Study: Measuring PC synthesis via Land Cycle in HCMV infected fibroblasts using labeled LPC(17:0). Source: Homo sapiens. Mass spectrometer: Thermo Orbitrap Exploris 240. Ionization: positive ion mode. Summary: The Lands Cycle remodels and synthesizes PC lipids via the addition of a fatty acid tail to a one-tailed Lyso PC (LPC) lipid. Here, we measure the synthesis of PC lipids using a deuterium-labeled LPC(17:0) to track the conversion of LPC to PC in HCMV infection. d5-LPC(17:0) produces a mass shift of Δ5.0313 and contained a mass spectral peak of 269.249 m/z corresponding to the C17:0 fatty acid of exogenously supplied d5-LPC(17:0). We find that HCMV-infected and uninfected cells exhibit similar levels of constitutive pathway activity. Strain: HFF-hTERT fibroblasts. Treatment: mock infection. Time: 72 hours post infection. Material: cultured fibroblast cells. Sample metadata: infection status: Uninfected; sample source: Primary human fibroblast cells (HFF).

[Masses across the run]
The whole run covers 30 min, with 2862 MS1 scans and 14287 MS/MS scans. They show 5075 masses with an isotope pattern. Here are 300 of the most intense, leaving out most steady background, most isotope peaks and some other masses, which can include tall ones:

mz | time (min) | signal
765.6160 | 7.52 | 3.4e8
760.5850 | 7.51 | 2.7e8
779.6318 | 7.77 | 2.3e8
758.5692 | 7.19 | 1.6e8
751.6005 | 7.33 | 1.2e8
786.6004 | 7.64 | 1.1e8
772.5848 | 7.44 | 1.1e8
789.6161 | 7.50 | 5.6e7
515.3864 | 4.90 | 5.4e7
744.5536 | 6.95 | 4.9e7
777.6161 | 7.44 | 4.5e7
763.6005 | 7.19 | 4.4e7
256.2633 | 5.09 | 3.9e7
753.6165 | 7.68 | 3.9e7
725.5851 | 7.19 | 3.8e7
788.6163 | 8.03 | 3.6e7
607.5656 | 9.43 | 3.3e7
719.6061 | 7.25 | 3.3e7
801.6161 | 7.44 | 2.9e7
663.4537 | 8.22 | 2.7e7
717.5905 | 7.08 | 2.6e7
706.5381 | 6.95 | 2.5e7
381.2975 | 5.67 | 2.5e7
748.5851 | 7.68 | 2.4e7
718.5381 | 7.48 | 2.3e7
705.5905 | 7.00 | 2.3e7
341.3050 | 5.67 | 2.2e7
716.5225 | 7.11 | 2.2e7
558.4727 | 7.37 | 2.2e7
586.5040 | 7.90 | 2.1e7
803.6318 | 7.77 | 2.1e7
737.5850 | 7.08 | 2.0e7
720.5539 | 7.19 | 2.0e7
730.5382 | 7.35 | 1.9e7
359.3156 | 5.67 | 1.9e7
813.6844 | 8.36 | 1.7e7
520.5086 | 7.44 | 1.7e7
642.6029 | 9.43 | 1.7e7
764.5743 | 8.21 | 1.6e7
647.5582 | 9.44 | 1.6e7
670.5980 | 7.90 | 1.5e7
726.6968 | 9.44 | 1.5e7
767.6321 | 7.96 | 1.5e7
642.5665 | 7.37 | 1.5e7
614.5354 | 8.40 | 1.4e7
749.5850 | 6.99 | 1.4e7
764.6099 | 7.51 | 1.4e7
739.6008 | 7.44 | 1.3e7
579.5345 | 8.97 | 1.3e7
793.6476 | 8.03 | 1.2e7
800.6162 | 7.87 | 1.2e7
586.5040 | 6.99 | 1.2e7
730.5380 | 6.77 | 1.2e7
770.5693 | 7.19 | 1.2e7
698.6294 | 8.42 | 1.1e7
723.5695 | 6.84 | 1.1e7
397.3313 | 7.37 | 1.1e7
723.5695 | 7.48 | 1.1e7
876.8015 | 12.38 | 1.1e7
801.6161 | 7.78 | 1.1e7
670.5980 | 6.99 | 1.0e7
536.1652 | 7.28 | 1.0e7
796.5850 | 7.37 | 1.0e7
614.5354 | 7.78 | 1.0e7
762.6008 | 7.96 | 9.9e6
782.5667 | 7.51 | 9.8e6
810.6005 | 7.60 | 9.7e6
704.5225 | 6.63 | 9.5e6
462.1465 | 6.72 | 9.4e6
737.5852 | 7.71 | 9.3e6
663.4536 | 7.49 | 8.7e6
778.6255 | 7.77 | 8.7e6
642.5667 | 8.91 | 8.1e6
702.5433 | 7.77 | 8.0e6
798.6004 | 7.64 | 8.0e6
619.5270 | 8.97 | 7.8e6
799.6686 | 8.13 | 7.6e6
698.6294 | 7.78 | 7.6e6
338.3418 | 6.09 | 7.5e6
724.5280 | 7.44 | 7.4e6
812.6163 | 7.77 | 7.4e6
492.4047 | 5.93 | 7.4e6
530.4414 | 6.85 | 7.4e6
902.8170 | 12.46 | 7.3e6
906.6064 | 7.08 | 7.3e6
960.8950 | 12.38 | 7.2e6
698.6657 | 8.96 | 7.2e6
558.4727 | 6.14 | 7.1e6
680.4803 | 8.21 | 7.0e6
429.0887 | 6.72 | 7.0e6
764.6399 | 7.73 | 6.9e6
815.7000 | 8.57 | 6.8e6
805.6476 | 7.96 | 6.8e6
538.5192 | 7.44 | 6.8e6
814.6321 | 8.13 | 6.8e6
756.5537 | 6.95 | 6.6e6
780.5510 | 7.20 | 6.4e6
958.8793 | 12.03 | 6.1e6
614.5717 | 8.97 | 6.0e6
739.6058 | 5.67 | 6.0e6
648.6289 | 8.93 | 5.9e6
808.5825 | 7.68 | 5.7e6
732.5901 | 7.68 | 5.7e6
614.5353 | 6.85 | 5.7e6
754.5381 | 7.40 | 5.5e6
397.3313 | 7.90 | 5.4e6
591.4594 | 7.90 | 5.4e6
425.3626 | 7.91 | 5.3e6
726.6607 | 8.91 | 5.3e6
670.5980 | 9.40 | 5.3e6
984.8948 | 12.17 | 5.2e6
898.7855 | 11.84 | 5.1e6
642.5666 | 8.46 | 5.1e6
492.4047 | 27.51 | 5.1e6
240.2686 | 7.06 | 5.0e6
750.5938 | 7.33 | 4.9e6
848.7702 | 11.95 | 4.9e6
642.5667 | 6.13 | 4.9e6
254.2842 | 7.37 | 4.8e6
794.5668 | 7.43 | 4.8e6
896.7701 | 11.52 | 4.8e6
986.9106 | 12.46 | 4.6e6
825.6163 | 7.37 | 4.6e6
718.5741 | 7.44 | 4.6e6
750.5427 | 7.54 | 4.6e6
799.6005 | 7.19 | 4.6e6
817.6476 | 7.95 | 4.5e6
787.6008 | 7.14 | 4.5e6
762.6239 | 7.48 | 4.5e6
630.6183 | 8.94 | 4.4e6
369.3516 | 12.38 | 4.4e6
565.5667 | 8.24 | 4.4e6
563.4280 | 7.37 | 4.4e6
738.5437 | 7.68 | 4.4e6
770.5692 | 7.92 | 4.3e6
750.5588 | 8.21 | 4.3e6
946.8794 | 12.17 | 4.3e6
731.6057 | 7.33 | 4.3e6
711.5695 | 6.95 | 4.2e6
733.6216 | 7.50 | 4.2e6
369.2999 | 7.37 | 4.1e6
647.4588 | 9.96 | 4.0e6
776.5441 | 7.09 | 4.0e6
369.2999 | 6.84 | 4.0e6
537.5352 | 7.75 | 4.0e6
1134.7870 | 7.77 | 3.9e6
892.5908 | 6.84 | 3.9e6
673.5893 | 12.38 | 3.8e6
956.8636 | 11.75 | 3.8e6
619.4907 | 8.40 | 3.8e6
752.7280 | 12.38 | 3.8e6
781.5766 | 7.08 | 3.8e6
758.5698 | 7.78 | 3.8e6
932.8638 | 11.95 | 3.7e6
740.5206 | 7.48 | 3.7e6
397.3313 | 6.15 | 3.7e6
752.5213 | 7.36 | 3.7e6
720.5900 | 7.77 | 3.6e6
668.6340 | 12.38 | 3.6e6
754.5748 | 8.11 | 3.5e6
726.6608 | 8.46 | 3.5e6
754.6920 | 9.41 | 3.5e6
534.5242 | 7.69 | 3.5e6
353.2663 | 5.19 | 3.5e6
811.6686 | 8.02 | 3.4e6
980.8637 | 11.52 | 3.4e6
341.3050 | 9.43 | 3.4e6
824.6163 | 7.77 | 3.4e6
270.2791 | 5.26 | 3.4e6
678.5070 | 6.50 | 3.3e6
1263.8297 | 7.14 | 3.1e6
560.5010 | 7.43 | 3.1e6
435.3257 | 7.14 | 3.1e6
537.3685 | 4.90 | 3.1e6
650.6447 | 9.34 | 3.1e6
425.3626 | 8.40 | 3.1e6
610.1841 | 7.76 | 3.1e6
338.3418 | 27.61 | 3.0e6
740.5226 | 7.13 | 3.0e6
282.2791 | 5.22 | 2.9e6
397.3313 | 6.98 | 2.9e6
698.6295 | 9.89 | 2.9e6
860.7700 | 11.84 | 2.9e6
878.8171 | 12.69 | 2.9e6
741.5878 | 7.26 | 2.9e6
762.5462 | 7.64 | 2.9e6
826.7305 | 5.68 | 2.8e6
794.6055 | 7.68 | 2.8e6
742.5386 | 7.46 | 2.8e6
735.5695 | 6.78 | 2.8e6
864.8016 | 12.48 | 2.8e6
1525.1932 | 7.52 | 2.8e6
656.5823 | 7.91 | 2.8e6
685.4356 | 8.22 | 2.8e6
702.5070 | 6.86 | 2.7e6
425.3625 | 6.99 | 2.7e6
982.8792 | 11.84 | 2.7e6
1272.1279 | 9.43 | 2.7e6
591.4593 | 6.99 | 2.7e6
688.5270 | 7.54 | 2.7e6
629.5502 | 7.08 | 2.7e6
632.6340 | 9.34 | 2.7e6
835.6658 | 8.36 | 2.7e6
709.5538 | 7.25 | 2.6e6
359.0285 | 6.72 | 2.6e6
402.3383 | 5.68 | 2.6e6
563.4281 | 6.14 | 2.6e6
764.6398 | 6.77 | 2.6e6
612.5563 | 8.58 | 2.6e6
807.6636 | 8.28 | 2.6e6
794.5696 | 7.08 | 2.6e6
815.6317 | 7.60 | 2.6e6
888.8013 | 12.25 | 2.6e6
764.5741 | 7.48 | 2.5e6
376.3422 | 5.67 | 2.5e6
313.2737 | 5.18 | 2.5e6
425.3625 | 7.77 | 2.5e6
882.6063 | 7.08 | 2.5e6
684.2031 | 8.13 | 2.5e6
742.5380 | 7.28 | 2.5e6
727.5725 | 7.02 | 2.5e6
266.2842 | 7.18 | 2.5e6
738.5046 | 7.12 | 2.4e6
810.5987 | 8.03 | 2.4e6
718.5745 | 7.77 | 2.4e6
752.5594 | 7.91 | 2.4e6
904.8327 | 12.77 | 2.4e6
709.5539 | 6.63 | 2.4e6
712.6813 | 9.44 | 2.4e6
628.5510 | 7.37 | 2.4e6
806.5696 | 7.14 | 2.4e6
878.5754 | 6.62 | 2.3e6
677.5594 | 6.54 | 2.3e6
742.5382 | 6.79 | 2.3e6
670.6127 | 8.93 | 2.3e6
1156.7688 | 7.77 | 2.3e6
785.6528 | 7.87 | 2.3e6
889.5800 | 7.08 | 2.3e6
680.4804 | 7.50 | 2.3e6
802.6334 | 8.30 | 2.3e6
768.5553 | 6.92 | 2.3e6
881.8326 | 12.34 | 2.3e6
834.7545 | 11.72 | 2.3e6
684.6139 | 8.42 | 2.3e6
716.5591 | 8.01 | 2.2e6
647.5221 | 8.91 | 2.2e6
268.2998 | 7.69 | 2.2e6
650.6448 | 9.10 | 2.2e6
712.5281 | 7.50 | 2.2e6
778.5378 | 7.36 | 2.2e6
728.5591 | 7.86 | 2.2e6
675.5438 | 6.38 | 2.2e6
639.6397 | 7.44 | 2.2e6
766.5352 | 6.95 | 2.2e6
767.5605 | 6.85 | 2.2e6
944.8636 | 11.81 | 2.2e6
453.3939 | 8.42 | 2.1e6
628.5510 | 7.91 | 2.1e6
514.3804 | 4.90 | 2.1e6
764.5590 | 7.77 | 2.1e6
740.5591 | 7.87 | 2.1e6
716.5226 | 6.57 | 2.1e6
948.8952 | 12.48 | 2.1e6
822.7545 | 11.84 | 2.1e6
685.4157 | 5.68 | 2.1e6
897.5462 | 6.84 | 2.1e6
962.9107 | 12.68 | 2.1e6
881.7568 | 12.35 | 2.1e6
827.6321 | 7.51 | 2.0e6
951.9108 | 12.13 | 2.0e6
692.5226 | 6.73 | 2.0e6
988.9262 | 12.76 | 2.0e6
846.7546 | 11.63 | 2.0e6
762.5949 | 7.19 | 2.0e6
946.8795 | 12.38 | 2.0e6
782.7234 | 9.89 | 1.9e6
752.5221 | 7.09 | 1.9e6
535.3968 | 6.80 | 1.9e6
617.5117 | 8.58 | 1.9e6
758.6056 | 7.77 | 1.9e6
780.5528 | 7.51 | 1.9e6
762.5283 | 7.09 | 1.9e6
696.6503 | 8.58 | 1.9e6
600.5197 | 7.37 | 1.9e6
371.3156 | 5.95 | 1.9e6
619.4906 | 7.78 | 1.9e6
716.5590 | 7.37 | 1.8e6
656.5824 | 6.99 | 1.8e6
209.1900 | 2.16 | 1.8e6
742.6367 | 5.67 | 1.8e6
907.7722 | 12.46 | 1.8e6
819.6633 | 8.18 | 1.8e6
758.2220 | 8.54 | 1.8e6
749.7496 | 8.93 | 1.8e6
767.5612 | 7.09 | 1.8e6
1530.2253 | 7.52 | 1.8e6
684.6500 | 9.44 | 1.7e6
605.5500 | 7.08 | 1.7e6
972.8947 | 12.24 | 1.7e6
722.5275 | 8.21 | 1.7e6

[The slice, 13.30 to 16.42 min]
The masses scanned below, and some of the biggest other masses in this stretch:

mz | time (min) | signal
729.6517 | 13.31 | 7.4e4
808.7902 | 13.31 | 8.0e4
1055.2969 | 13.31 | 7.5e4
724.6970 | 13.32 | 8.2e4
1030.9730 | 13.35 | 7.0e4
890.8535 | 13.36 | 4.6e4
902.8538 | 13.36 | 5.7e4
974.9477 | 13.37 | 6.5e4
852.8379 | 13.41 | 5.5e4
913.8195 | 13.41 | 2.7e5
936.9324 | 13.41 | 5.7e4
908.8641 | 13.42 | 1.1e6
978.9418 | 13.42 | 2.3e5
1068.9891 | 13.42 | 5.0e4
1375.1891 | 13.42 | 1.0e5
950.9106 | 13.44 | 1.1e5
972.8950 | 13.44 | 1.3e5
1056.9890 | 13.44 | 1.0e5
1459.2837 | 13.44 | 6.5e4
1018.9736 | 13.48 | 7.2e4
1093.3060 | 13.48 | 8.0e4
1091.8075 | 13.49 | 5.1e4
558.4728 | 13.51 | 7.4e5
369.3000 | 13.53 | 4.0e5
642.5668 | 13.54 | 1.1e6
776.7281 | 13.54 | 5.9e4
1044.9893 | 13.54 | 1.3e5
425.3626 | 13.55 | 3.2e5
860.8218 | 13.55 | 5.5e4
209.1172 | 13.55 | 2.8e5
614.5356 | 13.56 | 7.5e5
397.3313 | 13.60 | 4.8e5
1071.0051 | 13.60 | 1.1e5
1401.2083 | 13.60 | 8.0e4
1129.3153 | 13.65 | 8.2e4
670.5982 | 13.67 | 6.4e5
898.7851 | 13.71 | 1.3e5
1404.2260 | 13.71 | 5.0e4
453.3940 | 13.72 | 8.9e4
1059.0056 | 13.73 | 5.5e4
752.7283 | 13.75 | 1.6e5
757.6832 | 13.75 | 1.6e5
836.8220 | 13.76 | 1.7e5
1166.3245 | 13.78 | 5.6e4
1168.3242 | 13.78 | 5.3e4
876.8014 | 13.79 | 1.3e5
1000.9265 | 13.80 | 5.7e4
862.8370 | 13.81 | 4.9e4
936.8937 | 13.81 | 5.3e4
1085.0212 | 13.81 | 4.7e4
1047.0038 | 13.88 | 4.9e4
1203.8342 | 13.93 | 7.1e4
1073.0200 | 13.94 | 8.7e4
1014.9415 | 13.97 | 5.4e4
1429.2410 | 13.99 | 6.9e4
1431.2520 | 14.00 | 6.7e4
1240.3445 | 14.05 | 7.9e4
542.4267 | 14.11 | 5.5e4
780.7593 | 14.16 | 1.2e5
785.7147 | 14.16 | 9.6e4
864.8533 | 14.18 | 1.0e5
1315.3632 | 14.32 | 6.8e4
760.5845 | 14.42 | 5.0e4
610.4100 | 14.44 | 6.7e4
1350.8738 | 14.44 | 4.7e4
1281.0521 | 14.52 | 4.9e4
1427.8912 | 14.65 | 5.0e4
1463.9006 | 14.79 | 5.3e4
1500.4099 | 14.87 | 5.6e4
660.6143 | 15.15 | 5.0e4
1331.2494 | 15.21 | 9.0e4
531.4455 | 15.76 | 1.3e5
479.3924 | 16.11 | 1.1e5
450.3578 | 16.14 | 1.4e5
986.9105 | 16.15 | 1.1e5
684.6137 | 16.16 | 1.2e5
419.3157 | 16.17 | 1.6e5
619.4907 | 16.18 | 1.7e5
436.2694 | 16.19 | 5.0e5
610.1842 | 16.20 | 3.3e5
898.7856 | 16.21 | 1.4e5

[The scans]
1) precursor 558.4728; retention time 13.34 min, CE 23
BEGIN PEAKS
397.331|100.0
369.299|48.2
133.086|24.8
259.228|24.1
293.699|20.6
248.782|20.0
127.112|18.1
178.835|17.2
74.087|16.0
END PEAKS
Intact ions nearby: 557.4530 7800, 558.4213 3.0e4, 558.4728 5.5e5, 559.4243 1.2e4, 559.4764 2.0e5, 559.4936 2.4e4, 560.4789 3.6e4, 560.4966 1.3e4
Composition C32H64NO6+; not identified further. Estimated probability 1.00. Class: Glycerolipids.
Peak assignments:
  m/z 397.331 C24H45O4+ (loss of C8H19NO2)
  m/z 369.299 C22H41O4+ (loss of C10H23NO2)
  m/z 259.228 C18H29N+•
  m/z 127.112 C8H15O+

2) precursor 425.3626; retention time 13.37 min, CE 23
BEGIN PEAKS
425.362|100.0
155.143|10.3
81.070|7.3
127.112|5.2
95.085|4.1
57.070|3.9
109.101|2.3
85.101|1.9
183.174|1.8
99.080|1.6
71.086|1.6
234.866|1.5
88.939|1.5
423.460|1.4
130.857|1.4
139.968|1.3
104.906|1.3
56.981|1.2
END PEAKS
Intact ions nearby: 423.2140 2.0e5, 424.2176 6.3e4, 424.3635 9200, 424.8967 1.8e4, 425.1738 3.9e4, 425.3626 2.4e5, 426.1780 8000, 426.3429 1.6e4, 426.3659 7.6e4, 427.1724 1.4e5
Composition C26H49O4+; not identified further. Possibly formed in the source. Estimated probability 1.00.
Peak assignments:
  m/z 425.362 precursor
  m/z 183.174 C12H23O+
  m/z 155.143 C10H19O+
  m/z 127.112 C8H15O+
  m/z 109.101 C8H13+
  m/z 99.080 C6H11O+
  m/z 95.085 C7H11+
  m/z 85.101 C6H13+
  m/z 81.070 C6H9+
  m/z 71.086 C5H11+
  m/z 57.070 C4H9+

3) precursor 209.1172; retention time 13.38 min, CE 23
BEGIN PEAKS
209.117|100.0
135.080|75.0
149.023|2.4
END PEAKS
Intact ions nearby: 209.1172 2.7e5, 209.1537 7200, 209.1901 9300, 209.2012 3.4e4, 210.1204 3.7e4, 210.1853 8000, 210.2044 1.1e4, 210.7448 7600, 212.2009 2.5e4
Composition C12H17O3+; not identified further. Estimated probability 0.99.
Peak assignments:
  m/z 209.117 precursor
  m/z 135.080 C9H11O+ (loss of C3H6O2)

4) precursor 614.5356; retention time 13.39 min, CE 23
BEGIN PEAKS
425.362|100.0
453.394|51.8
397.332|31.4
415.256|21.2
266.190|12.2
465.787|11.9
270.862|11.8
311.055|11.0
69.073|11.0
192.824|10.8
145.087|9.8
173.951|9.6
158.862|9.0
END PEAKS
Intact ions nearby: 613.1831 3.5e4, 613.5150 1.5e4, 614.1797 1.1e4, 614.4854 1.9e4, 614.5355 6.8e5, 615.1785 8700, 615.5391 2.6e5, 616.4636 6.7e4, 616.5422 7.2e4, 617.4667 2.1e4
C36H72NO6+; most likely C36H68O6 as [M+NH4]+. No structure assigned. Estimated probability 0.95. Class: Glycerolipids.
Peak assignments:
  m/z 453.394 C28H53O4+ (loss of C8H19NO2)
  m/z 425.362 C26H49O4+ (loss of C10H23NO2)
  m/z 397.332 C24H45O4+
  m/z 266.190 C19H24N+
  m/z 145.087 C7H13O3+

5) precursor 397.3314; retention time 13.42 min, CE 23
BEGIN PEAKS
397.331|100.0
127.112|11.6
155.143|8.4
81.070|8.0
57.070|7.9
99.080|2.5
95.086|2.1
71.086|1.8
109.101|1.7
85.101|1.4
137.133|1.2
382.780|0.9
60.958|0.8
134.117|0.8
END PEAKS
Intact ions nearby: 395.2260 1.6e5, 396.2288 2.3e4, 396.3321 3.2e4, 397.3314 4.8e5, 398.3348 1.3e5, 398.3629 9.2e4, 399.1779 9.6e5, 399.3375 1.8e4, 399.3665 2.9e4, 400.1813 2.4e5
Composition C24H45O4+; not identified further. Estimated probability 0.99. Class: Fatty Acyls. Possibly formed in the source.
Peak assignments:
  m/z 397.331 precursor
  m/z 155.143 C10H19O+
  m/z 137.133 C10H17+
  m/z 127.112 C8H15O+
  m/z 109.101 C8H13+
  m/z 99.080 C6H11O+
  m/z 95.086 C7H11+
  m/z 85.101 C6H13+
  m/z 81.070 C6H9+
  m/z 71.086 C5H11+
  m/z 57.070 C4H9+

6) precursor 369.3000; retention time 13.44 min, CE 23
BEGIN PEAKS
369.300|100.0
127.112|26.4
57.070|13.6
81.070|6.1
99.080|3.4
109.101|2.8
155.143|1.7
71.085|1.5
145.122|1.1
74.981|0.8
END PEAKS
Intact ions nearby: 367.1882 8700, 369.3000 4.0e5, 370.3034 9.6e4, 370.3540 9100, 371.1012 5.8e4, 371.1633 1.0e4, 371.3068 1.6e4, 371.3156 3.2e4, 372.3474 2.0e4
Composition C22H41O4+; not identified further. Estimated probability 1.00. Class: Fatty Acyls.
Peak assignments:
  m/z 369.300 precursor
  m/z 155.143 C10H19O+
  m/z 145.122 C8H17O2+
  m/z 127.112 C8H15O+
  m/z 109.101 C8H13+
  m/z 99.080 C6H11O+
  m/z 81.070 C6H9+
  m/z 71.085 C5H11+
  m/z 57.070 C4H9+

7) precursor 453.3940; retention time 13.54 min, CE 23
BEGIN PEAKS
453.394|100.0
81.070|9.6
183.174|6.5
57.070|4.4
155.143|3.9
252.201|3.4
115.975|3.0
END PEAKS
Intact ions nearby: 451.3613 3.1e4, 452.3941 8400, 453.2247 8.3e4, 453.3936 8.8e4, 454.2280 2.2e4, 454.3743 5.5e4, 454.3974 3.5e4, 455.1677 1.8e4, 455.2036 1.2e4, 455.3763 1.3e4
Composition C28H53O4+; not identified further. Estimated probability 1.00.
Peak assignments:
  m/z 453.394 precursor
  m/z 183.174 C12H23O+
  m/z 155.143 C10H19O+
  m/z 81.070 C6H9+
  m/z 57.070 C4H9+

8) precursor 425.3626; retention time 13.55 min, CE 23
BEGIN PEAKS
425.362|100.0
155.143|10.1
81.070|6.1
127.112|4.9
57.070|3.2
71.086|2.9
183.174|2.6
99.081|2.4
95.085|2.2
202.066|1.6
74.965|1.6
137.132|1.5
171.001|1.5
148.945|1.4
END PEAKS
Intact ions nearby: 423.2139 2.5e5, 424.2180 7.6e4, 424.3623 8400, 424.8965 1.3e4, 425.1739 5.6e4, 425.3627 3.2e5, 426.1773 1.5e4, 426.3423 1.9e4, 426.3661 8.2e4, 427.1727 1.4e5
Composition C26H49O4+; not identified further. Possibly formed in the source. Estimated probability 1.00.
Peak assignments:
  m/z 425.362 precursor
  m/z 183.174 C12H23O+
  m/z 155.143 C10H19O+
  m/z 137.132 C10H17+
  m/z 127.112 C8H15O+
  m/z 99.081 C6H11O+
  m/z 95.085 C7H11+
  m/z 81.070 C6H9+
  m/z 71.086 C5H11+
  m/z 57.070 C4H9+

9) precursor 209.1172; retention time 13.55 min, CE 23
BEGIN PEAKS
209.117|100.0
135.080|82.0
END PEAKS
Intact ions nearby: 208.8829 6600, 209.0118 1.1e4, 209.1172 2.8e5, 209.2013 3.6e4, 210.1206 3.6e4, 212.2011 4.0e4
Composition C12H17O3+; not identified further. Estimated probability 0.95.
Peak assignments:
  m/z 209.117 precursor
  m/z 135.080 C9H11O+ (loss of C3H6O2)

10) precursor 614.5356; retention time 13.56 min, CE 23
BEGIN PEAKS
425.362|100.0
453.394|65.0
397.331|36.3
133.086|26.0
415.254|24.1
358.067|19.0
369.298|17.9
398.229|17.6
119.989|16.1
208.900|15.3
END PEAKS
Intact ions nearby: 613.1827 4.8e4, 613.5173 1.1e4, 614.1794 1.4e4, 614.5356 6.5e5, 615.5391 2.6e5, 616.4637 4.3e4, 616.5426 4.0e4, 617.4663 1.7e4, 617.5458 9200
C36H72NO6+; most likely C36H68O6 as [M+NH4]+. No structure assigned. Estimated probability 0.96. Class: Glycerolipids.
Peak assignments:
  m/z 453.394 C28H53O4+ (loss of C8H19NO2)
  m/z 425.362 C26H49O4+ (loss of C10H23NO2)
  m/z 397.331 C24H45O4+

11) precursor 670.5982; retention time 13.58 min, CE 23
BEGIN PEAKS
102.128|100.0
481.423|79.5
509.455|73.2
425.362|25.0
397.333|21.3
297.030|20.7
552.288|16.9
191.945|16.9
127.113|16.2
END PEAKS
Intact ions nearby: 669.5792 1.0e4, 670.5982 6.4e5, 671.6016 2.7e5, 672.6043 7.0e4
Composition C40H80NO6+; not identified further. Estimated probability 0.99. Class: Glycerolipids.
Peak assignments:
  m/z 509.455 C32H61O4+ (loss of C8H19NO2)
  m/z 425.362 C26H49O4+

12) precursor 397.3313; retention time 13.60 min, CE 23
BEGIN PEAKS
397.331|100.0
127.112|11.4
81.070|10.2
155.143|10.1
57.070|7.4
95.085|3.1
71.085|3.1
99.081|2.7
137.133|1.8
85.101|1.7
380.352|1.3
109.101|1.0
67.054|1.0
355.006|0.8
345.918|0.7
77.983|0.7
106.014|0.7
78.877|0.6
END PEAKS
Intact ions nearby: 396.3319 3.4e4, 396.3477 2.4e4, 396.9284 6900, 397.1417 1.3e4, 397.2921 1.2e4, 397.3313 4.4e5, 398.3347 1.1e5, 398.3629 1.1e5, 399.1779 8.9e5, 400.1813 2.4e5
Composition C24H45O4+; not identified further. Estimated probability 0.99. Class: Fatty Acyls.
Peak assignments:
  m/z 397.331 precursor
  m/z 155.143 C10H19O+
  m/z 137.133 C10H17+
  m/z 127.112 C8H15O+
  m/z 109.101 C8H13+
  m/z 99.081 C6H11O+
  m/z 95.085 C7H11+
  m/z 85.101 C6H13+
  m/z 81.070 C6H9+
  m/z 71.085 C5H11+
  m/z 67.054 C5H7+
  m/z 57.070 C4H9+

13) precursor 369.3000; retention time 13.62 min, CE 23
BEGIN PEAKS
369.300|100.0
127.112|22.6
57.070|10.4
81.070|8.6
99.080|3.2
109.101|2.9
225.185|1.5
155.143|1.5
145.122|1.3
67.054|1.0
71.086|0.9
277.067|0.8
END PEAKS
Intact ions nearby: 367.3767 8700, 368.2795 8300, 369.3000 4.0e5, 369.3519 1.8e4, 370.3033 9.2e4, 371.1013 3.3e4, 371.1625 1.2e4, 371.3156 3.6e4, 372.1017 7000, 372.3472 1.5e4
Composition C22H41O4+; not identified further. Estimated probability 1.00. Class: Fatty Acyls.
Peak assignments:
  m/z 369.300 precursor
  m/z 225.185 C14H25O2+ (loss of C8H16O2)
  m/z 155.143 C10H19O+
  m/z 145.122 C8H17O2+
  m/z 127.112 C8H15O+
  m/z 109.101 C8H13+
  m/z 99.080 C6H11O+
  m/z 81.070 C6H9+
  m/z 67.054 C5H7+
  m/z 57.070 C4H9+

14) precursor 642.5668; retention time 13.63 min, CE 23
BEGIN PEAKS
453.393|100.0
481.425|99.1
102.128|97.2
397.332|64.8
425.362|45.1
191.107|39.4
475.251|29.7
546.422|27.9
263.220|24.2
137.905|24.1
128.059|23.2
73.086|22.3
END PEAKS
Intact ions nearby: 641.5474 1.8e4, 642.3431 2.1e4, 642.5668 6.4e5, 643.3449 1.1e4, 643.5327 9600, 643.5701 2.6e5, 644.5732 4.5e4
Composition C38H76NO6+; not identified further. Estimated probability 1.00. Class: Glycerolipids.
Peak assignments:
  m/z 481.425 C30H57O4+ (loss of C8H19NO2)
  m/z 453.393 C28H53O4+ (loss of C10H23NO2)
  m/z 425.362 C26H49O4+
  m/z 397.332 C24H45O4+
  m/z 191.107 C12H15O2+

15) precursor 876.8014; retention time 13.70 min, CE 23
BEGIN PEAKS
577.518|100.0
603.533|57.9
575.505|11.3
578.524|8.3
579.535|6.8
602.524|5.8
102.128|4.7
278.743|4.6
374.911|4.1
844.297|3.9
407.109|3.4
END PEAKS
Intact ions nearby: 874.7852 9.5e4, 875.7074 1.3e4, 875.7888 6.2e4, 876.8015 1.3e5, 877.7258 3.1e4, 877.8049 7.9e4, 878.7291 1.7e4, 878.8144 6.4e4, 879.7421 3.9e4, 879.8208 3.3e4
triacylglycerol; TG 52:2; C55H102O6; [M+NH4]+.
Peak assignments:
  m/z 603.533 C39H71O4+
  m/z 579.535 C37H71O4+
  m/z 577.518 C37H69O4+
  m/z 575.505 C37H67O4+
  m/z 102.128 C6H16N+

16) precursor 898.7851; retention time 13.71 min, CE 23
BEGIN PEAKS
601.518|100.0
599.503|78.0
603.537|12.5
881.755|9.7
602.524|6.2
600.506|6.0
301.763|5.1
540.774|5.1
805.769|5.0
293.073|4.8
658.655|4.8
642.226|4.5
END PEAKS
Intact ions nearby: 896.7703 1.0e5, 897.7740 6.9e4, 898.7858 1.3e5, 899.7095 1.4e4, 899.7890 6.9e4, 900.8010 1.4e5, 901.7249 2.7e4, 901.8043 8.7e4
triacylglycerol; TG 54:5; C57H100O6; [M+NH4]+.
Peak assignments:
  m/z 601.518 C39H69O4+
  m/z 599.503 C39H67O4+

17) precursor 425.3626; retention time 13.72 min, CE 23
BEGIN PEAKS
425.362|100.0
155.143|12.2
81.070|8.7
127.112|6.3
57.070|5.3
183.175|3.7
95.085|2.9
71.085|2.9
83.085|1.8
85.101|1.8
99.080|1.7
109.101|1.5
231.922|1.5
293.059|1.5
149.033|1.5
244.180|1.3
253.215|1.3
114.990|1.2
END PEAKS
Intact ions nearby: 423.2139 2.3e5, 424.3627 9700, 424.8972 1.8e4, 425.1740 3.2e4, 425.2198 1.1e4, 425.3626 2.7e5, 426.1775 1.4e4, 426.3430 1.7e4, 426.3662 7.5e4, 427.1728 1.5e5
Composition C26H49O4+; not identified further. Possibly formed in the source. Estimated probability 1.00.
Peak assignments:
  m/z 425.362 precursor
  m/z 183.175 C12H23O+
  m/z 155.143 C10H19O+
  m/z 127.112 C8H15O+
  m/z 109.101 C8H13+
  m/z 99.080 C6H11O+
  m/z 95.085 C7H11+
  m/z 85.101 C6H13+
  m/z 83.085 C6H11+
  m/z 81.070 C6H9+
  m/z 71.085 C5H11+
  m/z 57.070 C4H9+

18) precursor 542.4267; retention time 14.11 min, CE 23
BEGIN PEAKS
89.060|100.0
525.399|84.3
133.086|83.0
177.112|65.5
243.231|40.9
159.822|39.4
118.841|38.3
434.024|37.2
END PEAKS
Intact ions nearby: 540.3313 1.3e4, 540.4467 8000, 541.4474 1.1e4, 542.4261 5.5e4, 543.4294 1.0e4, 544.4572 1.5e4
Tentatively CCCCCCCCCCCOCCOCCOCCOCCOCCOCCOCCOCCO or a related isomer (C27H56O9, [M+NH4]+). Estimated probability 0.50. Class: Organooxygen compounds.
Peak assignments:
  m/z 525.399 C27H57O9+ (loss of NH3)
  m/z 243.231 C15H31O2+
  m/z 177.112 C8H17O4+
  m/z 133.086 C6H13O3+
  m/z 89.060 C4H9O2+
Chance of each structure for C27H56O9 [M+NH4]+:
  CCCCCCCCCCCOCCOCCOCCOCCOCCOCCOCCOCCO, p=0.30
  not listed, p=0.70

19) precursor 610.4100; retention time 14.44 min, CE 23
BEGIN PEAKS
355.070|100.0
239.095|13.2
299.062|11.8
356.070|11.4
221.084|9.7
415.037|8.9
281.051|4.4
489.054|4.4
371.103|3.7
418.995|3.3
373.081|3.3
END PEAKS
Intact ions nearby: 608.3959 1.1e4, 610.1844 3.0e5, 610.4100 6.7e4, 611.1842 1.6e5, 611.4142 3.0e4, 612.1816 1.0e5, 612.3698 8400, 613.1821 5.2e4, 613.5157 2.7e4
Likely siloxane background ion. Estimated probability 0.95. The spectrum may be mixed.

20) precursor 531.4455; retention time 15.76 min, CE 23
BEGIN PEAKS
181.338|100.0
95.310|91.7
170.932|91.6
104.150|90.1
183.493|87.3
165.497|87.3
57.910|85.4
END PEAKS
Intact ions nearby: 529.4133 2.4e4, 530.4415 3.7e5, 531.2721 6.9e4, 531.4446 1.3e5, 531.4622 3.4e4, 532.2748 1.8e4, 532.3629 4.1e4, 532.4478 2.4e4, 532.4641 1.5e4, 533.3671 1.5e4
Best ion formula, uncertain: C30H60NO6+. The selected precursor is its M+1 isotope peak.

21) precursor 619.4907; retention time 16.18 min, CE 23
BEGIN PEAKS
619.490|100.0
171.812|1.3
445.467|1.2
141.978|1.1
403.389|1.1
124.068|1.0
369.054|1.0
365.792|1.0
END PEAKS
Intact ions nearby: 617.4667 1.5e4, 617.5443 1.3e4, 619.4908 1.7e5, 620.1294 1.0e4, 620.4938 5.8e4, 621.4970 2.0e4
Best ion formula, uncertain: C36H68NaO6+. This ion alone may not settle the call.

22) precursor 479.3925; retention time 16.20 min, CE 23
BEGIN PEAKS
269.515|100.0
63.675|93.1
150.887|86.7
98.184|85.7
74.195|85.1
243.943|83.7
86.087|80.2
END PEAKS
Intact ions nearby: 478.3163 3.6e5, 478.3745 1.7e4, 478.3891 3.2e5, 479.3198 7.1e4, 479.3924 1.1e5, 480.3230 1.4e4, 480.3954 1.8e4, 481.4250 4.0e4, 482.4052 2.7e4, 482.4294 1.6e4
Best ion formula, uncertain: C29H52NO4+. The selected precursor is its M+1 isotope peak.

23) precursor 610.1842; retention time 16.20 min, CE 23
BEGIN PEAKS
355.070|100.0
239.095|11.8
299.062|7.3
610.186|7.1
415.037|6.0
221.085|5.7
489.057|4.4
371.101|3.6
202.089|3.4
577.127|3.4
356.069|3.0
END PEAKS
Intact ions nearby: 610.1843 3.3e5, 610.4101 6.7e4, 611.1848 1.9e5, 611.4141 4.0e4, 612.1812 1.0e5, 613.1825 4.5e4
Likely siloxane background ion. Estimated probability 0.95.

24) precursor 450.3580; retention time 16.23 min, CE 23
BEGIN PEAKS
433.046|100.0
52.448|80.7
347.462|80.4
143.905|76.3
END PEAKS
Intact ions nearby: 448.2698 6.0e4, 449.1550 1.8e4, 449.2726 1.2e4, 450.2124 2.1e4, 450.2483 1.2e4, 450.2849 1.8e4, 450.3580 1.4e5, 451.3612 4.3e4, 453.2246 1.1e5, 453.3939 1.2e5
Best ion formula, uncertain: C27H48NO4+. This scan alone may not settle the call. Some main peaks are unassigned, so the spectrum may be mixed.

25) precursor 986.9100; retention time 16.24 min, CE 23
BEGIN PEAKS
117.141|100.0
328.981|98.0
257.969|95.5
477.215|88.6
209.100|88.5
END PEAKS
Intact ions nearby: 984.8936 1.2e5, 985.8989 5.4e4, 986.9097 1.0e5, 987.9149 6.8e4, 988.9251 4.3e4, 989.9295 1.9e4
Best ion formula, uncertain: C63H120NO6+. Some main peaks are unassigned, so the spectrum may be mixed.

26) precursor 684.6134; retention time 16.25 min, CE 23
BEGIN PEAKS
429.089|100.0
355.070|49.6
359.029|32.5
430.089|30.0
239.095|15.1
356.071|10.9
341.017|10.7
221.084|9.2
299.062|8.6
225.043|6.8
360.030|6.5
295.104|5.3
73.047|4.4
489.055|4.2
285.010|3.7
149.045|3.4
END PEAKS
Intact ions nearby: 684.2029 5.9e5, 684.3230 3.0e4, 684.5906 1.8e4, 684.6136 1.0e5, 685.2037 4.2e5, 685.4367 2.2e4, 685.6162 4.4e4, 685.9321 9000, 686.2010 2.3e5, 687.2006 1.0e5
Likely siloxane background ion. Estimated probability 0.95. The spectrum may be mixed.

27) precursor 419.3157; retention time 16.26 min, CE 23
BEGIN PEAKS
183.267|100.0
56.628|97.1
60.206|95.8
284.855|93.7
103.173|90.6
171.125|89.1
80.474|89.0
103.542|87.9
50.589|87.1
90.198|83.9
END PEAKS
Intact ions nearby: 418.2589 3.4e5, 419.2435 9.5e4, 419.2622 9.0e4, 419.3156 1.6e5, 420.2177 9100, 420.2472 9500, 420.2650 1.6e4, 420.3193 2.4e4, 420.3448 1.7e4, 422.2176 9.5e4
Best ion formula, uncertain: C26H43O4+. This scan alone may not settle the call. Some main peaks are unassigned, so the spectrum may be mixed. The spectrum may be mixed.

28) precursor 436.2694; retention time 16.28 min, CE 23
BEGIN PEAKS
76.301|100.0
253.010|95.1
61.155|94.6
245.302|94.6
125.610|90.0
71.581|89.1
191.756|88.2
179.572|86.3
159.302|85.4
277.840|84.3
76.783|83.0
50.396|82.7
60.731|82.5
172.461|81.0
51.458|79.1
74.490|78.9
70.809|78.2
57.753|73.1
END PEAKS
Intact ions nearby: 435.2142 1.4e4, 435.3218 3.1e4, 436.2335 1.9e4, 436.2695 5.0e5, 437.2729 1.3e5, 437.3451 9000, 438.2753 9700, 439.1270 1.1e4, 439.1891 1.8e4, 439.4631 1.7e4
Best ion formula, uncertain: C24H38NO6+. Some main peaks are unassigned, so the spectrum may be mixed.

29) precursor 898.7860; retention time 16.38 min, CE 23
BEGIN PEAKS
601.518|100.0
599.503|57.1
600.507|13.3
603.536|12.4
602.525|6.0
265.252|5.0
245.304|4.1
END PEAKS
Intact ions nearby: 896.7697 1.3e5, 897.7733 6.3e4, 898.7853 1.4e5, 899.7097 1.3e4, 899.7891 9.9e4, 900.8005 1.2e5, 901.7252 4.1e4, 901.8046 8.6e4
Lipid: TG 54:5 (C57H100O6, [M+NH4]+). Sum composition; the individual chains are not resolved.
Peak assignments:
  m/z 603.536 C39H71O4+
  m/z 601.518 C39H69O4+
  m/z 599.503 C39H67O4+
  m/z 265.252 C18H33O+

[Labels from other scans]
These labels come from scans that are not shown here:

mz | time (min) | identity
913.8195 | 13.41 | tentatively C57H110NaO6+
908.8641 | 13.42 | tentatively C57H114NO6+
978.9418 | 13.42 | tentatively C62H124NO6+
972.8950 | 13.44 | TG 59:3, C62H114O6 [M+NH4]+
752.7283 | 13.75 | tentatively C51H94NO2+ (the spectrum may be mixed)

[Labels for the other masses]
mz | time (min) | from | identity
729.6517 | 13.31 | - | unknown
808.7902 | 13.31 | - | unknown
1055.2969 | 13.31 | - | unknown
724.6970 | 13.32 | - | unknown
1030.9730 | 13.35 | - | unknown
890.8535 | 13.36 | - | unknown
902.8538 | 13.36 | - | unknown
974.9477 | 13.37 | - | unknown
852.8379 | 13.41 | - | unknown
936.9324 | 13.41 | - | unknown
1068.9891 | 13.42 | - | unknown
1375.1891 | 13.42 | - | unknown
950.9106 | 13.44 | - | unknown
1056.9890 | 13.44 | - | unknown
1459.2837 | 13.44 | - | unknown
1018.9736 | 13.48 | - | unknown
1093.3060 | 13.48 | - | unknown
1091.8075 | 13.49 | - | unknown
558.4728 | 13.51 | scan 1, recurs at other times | C32H64NO6+ (perhaps background, or a peak's tail)
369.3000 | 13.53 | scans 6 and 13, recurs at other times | C22H41O4+ (perhaps background, or a peak's tail)
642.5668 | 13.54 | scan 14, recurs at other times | C38H76NO6+ (perhaps background, or a peak's tail)
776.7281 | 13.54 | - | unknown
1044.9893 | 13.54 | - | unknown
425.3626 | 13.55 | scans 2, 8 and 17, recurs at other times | C26H49O4+ (perhaps background, or a peak's tail)
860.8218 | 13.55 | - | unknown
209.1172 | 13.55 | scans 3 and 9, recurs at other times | C12H17O3+ (perhaps background, or a peak's tail)
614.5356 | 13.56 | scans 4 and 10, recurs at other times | probably C36H68O6 [M+NH4]+ (perhaps background, or a peak's tail)
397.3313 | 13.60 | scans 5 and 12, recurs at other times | C24H45O4+ (perhaps background, or a peak's tail)
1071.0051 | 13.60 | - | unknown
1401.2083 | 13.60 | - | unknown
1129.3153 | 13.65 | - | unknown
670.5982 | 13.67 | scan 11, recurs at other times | C40H80NO6+ (perhaps background, or a peak's tail)
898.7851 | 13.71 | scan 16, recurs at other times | TG 54:5, C57H100O6 [M+NH4]+ (perhaps background, or a peak's tail)
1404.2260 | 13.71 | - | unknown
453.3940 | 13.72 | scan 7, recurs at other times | C28H53O4+ (perhaps background, or a peak's tail)
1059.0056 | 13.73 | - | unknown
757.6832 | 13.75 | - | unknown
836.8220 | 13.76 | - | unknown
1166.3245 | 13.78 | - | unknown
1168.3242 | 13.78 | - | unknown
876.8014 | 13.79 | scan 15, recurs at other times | TG 52:2, C55H102O6 [M+NH4]+ (perhaps background, or a peak's tail)
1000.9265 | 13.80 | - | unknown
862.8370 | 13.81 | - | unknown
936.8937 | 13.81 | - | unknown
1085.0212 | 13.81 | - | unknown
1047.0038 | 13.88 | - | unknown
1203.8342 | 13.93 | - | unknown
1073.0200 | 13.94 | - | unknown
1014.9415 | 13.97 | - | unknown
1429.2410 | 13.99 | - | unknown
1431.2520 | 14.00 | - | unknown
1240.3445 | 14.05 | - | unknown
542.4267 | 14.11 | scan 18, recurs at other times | tentatively CCCCCCCCCCCOCCOCCOCCOCCOCCOCCOCCOCCO or an isomer, C27H56O9 [M+NH4]+, usually a lab contaminant (perhaps background, or a peak's tail)
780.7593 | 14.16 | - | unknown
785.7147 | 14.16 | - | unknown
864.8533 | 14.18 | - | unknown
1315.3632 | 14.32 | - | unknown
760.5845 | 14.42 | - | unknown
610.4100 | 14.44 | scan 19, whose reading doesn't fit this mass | unknown
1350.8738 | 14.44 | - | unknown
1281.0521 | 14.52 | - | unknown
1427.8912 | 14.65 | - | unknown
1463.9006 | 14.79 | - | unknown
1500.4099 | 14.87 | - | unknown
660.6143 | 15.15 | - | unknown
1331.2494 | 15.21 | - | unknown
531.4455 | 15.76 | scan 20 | perhaps an isotope peak of C30H60NO6+
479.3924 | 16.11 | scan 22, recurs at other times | perhaps an isotope peak of C29H52NO4+ (perhaps background, or a peak's tail)
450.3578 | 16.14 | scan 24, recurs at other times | tentatively C27H48NO4+ (the spectrum may be mixed) (perhaps background, or a peak's tail)
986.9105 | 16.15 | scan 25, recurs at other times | tentatively C63H120NO6+ (the spectrum may be mixed) (perhaps background, or a peak's tail)
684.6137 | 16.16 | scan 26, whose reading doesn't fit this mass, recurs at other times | unknown (perhaps background, or a peak's tail)
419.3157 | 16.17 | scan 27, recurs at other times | tentatively C26H43O4+ (the spectrum may be mixed) (perhaps background, or a peak's tail)
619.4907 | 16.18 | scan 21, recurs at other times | tentatively C36H68NaO6+ (perhaps background, or a peak's tail)
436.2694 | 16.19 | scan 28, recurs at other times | tentatively C24H38NO6+ (the spectrum may be mixed) (perhaps background, or a peak's tail)
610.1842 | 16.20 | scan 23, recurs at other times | probably a siloxane background ion (perhaps background, or a peak's tail)
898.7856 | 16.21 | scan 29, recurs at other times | TG 54:5, C57H100O6 [M+NH4]+ (perhaps background, or a peak's tail)